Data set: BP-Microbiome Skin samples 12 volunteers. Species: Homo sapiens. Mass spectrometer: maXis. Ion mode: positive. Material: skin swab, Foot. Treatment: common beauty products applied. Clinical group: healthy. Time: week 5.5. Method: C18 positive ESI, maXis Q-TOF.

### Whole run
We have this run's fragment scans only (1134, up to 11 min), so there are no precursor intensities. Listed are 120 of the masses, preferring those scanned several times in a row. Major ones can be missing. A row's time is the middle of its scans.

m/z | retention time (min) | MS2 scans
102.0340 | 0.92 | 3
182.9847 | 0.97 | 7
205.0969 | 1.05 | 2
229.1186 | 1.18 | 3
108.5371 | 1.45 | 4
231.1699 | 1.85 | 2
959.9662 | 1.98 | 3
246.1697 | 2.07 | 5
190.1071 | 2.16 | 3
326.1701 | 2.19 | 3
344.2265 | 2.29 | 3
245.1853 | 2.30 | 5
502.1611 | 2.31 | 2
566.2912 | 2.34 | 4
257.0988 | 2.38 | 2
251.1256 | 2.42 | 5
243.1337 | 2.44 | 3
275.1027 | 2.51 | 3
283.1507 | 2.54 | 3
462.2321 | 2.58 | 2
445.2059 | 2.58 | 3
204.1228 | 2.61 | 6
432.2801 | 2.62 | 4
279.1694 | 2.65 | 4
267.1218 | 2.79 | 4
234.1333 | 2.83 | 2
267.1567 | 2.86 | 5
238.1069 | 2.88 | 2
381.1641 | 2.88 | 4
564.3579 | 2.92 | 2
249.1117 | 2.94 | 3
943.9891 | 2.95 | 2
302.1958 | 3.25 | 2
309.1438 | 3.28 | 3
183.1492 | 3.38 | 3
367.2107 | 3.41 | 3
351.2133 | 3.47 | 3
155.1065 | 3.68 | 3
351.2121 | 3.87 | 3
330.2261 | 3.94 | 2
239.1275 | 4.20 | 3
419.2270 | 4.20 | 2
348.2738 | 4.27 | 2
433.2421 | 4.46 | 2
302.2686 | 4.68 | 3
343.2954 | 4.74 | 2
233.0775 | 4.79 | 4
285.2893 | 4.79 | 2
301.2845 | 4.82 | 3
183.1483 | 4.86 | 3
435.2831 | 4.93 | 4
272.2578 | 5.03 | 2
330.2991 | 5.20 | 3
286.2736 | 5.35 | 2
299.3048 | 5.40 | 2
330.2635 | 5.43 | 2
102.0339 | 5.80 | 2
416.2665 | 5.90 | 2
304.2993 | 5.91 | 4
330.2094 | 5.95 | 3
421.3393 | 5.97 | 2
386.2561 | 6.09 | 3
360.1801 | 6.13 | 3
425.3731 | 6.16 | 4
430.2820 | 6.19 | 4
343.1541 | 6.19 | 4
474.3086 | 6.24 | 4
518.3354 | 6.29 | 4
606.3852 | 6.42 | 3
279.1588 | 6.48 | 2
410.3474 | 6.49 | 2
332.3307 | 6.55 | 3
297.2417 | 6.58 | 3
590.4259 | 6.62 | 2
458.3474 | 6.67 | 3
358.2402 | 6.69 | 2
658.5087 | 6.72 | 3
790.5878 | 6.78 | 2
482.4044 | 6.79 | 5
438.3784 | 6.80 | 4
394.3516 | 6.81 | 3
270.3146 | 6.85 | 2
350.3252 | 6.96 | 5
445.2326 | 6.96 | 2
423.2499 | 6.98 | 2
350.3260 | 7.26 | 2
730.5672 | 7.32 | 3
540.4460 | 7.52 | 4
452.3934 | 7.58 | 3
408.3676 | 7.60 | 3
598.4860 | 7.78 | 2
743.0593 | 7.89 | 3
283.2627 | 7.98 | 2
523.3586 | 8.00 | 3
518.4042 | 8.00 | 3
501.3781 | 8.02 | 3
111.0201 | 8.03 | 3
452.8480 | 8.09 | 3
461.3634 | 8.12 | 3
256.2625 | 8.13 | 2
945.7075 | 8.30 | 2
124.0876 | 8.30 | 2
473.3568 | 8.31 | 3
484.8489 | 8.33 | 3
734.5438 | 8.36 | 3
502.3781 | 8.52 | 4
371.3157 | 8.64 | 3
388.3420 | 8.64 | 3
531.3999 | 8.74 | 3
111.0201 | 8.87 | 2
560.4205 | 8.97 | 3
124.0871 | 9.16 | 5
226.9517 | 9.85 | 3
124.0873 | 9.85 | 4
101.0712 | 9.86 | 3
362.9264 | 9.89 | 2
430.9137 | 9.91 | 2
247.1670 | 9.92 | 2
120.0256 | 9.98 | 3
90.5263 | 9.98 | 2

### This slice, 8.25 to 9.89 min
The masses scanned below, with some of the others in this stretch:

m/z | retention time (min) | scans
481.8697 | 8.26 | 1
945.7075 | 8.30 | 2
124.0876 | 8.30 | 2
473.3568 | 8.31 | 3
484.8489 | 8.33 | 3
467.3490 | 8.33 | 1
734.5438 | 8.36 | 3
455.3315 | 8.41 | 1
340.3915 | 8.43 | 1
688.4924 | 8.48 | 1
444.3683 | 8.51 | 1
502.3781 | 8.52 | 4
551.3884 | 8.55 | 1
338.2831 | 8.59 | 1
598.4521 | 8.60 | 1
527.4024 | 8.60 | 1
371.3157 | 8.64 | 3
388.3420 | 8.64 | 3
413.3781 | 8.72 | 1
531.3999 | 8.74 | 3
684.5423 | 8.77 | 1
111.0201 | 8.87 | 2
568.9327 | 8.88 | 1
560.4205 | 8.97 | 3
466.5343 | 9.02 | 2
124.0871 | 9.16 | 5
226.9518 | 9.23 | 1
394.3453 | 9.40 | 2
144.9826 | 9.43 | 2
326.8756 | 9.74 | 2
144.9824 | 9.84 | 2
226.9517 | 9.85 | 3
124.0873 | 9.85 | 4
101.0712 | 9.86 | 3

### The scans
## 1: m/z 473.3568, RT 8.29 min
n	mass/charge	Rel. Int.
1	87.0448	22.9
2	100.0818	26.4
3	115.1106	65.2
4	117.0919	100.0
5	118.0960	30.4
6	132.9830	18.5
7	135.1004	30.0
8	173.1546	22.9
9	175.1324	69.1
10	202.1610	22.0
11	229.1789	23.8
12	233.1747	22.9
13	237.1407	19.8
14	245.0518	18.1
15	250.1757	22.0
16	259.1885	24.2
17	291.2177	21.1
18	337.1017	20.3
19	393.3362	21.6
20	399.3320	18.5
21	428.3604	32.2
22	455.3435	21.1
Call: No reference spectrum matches. Ranked ion formulas (unconfirmed): C25H49N2O6+ 0.34. Losses from the precursor: H2O to 455.3435. Low-mass fragments fit 173.1546 C10H21O2+, 135.1004 C6H15O3+, 117.0919 C6H13O2+, 87.0448 C4H7O2+.

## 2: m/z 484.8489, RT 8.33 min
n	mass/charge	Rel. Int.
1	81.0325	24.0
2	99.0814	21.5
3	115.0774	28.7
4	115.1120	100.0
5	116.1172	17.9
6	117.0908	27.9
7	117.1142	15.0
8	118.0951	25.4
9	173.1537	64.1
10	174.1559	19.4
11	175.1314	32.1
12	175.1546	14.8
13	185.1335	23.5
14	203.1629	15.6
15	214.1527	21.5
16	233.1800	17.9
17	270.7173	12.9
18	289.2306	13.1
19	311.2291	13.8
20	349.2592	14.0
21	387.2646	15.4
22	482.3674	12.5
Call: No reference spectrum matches. No formula scored well. Low-mass fragments fit 117.1142 C4H13N4+, 99.0814 C6H11O+.

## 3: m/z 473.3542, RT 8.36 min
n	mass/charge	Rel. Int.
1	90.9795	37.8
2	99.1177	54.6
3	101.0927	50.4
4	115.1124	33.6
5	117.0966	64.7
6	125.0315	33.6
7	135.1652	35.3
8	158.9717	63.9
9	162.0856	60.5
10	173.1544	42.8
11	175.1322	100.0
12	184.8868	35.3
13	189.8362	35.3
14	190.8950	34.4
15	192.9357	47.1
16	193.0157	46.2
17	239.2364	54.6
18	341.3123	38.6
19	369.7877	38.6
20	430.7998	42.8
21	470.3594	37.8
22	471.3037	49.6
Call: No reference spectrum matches. No formula scored well. Losses from the precursor: C5H8O4 to 341.3123. Low-mass fragments fit 99.1177 C7H15+.

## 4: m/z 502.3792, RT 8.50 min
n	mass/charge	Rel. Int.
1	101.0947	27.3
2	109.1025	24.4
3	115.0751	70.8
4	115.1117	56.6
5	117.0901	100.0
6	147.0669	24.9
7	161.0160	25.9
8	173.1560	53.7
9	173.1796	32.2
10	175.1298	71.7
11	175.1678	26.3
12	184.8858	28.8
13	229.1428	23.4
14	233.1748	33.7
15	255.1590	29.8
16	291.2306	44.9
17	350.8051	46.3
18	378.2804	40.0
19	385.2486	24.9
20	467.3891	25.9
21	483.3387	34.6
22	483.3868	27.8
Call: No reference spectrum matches. No formula scored well. Low-mass fragments fit 109.1025 C8H13+.

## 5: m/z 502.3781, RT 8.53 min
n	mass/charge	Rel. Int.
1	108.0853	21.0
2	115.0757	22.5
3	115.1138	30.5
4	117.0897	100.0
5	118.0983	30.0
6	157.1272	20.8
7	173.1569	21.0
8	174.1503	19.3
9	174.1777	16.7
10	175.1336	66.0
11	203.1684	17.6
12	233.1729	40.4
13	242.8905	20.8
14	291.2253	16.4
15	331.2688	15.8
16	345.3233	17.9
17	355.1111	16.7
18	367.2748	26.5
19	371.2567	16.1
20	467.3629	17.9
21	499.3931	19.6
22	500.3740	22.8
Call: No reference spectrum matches. No formula scored well. Low-mass fragments fit 118.0983 C4H12N3O+.

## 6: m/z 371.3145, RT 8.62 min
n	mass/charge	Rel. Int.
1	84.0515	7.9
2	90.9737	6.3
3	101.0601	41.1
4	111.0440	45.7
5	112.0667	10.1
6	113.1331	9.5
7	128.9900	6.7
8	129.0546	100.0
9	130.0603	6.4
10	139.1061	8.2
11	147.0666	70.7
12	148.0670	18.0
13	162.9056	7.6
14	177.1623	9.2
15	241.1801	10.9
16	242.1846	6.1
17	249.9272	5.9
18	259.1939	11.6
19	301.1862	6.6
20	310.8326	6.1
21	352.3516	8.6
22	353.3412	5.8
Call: [M+H]+ of C22H42O4, probably Di(2-ethylhexyl) adipate, CCCCC(CC)COC(=O)CCCCC(=O)OCC(CC)CCCC. This scan alone may not settle the call. Confidence 0.80.
Possible structures for C22H42O4 [M+H]+ (probability):
- 0.80 Di(2-ethylhexyl) adipate, CCCCC(CC)COC(=O)CCCCC(=O)OCC(CC)CCCC
- 0.20 something else
Fragment ions:
- m/z 241.1801 C14H25O3+ from *C(=O)CCCCC(=O)OCC(CC)CCCC
- m/z 177.1623 C13H21+
- m/z 129.0546 C6H9O3+
- m/z 113.1331 C8H17+ from *CC(CC)CCCC
- m/z 111.0440 C6H7O2+
- m/z 101.0601 C5H9O2+

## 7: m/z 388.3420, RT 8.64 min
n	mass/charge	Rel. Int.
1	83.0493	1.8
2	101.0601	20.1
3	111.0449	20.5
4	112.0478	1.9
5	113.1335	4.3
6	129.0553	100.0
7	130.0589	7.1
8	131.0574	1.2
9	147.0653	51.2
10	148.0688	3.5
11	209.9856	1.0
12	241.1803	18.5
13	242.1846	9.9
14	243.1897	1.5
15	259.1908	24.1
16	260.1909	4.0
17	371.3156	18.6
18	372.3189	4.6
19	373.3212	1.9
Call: Appears at about the same time as scan 6, and together they fit one molecule, C22H42O4, as [M+H]+ there and [M+NH4]+ here. [M+NH4]+ of C22H42O4, probably Di(2-ethylhexyl) adipate, CCCCC(CC)COC(=O)CCCCC(=O)OCC(CC)CCCC. Confidence 0.88. Class: Fatty Acyls.
Possible structures for C22H42O4 [M+NH4]+ (probability):
- 0.88 Di(2-ethylhexyl) adipate, CCCCC(CC)COC(=O)CCCCC(=O)OCC(CC)CCCC
- 0.12 something else
Fragment ions:
- m/z 371.3156 C22H43O4+
- m/z 259.1908 C14H27O4+ from *OC(=O)CCCCC(=O)OCC(CC)CCCC
- m/z 147.0653 C6H11O4+
- m/z 129.0553 C6H9O3+
- m/z 113.1335 C8H17+ from *CC(CC)CCCC
- m/z 111.0449 C6H7O2+
- m/z 101.0601 C5H9O2+

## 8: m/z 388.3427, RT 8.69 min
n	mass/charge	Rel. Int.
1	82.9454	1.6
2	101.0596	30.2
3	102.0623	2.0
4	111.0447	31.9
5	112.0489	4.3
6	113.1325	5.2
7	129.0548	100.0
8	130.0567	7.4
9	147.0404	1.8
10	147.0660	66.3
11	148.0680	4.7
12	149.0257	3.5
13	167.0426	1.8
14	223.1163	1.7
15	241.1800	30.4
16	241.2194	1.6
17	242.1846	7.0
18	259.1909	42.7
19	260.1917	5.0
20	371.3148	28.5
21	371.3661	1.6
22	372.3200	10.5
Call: Comes out with scan 6, and together they fit one molecule, C22H42O4, as [M+H]+ there and [M+NH4]+ here. [M+NH4]+ of C22H42O4, probably Di(2-ethylhexyl) adipate, CCCCC(CC)COC(=O)CCCCC(=O)OCC(CC)CCCC. Confidence 0.71. Class: Fatty Acyls.
Possible structures for C22H42O4 [M+NH4]+ (probability):
- 0.71 Di(2-ethylhexyl) adipate, CCCCC(CC)COC(=O)CCCCC(=O)OCC(CC)CCCC
- 0.13 Dioctyl adipate, CCCCCCCCOC(=O)CCCCC(=O)OCCCCCCCC
- 0.03 bis(6-methylheptyl) hexanedioate, CC(C)CCCCCOC(=O)CCCCC(=O)OCCCCCC(C)C
- 0.03 bis(2,2,4-trimethylpentyl) hexanedioate, CC(C)CC(C)(C)COC(=O)CCCCC(=O)OCC(C)(C)CC(C)C
- 0.10 something else
Fragment ions:
- m/z 371.3148 C22H43O4+
- m/z 259.1909 C14H27O4+ from *OC(=O)CCCCC(=O)OCC(CC)CCCC
- m/z 147.0660 C6H11O4+
- m/z 129.0548 C6H9O3+
- m/z 113.1325 C8H17+ from *CC(CC)CCCC
- m/z 111.0447 C6H7O2+
- m/z 101.0596 C5H9O2+

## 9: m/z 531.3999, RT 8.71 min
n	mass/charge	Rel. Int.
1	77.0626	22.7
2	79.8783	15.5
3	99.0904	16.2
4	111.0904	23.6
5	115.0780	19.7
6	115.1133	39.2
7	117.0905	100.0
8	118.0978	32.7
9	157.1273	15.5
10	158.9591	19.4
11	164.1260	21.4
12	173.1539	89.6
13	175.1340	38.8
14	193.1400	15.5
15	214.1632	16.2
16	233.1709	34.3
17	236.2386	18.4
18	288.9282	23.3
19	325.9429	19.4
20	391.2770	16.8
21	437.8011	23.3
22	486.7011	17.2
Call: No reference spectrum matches. No formula scored well. Low-mass fragments fit 118.0978 C4H12N3O+, 99.0904 C5H11N2+.

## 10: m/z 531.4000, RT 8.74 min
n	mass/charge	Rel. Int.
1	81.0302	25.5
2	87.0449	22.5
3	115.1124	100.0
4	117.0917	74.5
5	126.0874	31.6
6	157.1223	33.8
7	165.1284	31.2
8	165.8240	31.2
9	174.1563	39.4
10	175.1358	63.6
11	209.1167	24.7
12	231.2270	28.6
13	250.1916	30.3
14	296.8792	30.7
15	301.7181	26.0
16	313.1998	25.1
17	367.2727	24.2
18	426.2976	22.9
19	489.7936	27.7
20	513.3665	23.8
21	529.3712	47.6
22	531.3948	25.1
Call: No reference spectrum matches. No formula scored well. Low-mass fragments fit 165.1284 C11H17O+, 87.0449 C4H7O2+.

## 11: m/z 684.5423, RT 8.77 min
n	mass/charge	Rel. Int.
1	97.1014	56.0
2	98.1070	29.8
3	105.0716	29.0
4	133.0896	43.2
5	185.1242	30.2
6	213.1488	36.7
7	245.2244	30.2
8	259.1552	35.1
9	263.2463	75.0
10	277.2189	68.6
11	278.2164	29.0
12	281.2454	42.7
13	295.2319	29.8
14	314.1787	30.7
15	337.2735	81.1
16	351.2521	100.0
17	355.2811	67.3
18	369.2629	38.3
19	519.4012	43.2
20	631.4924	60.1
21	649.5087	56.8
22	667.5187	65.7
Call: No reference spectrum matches. No formula scored well. Losses from the precursor: NH3 to 667.5187, H2O + NH3 to 649.5087. Low-mass fragments fit 97.1014 C7H13+.

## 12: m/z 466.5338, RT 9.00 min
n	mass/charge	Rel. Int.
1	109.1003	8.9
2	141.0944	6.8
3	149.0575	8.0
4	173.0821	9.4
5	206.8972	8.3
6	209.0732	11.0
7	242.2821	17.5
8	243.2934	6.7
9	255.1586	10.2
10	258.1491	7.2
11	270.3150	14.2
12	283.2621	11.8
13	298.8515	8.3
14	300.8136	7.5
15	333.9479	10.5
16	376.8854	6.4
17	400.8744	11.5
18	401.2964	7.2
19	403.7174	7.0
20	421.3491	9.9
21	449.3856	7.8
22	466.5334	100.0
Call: Ion formula probably C32H68N+.

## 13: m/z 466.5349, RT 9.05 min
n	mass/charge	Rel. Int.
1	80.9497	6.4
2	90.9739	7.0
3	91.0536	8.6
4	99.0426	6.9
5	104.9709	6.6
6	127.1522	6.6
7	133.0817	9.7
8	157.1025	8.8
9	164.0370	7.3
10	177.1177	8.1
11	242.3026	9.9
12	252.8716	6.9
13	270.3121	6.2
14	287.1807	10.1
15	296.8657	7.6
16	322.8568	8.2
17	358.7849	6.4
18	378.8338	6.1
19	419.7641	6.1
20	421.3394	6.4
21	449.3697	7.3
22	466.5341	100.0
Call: Ion formula probably C32H68N+. This scan alone may not settle the call.

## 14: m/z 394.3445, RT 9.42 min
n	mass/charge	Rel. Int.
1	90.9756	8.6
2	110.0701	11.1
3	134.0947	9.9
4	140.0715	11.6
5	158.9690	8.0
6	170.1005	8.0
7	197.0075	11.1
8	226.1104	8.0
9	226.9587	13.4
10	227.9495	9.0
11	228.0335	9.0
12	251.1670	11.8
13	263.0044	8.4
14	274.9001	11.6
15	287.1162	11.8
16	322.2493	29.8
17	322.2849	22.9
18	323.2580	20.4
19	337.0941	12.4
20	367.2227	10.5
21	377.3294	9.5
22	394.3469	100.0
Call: Ion formula C28H44N+; adduct and structure open. This scan alone may not settle the call.

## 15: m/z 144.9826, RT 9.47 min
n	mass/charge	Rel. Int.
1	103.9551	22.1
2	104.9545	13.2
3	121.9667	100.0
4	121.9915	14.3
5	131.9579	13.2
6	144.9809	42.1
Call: Likely inorganic or metal-containing ion. Confidence 0.80.

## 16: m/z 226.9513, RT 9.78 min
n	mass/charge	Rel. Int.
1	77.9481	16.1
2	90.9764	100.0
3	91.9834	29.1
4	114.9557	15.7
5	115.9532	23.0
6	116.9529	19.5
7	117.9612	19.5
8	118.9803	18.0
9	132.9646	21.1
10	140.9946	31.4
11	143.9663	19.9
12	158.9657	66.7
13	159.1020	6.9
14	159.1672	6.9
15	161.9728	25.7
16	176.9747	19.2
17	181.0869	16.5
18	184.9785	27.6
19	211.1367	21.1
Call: Likely salt cluster ion. This scan alone may not settle the call. Confidence 0.95.

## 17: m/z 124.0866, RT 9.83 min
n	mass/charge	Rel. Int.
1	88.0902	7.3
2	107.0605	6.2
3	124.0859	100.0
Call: Ion formula probably C6H10N3+. This scan alone may not settle the call.

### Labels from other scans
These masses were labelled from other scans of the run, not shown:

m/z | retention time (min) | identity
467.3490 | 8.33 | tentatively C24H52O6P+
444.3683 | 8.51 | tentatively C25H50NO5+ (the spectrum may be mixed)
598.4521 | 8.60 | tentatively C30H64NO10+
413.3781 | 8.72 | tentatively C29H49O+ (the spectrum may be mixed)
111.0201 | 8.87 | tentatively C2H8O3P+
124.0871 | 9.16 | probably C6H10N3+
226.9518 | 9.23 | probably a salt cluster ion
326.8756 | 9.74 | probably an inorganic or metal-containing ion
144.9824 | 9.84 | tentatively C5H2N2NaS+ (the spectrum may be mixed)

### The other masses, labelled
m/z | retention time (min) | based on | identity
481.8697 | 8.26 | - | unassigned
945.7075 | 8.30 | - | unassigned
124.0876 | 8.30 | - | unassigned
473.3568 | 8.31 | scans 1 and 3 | unassigned
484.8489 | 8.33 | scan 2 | unassigned
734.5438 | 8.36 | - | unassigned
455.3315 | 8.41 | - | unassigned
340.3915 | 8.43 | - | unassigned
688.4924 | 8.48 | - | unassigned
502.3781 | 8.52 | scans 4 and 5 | unassigned
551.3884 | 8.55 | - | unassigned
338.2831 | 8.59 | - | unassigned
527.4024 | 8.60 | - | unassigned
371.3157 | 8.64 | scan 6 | likely Di(2-ethylhexyl) adipate, C22H42O4 [M+H]+, usually a lab contaminant
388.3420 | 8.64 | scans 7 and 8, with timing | probably [M+NH4]+ of the molecule that gives 371.3157 (likely Di(2-ethylhexyl) adipate), usually a lab contaminant
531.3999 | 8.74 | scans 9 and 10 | unassigned
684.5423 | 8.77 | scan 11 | unassigned
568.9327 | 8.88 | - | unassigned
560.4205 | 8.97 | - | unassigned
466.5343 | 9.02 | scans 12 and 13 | tentatively C32H68N+
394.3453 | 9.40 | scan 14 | probably C28H44N+
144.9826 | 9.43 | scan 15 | probably an inorganic or metal-containing ion
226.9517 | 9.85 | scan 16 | probably a salt cluster ion
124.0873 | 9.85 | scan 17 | tentatively C6H10N3+
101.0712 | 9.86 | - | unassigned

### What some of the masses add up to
- At 8.64 min, 2 masses probably come from one molecule, likely Di(2-ethylhexyl) adipate (C22H42O4), usually a lab contaminant: 371.3157 [M+H]+ and 388.3420 [M+NH4]+.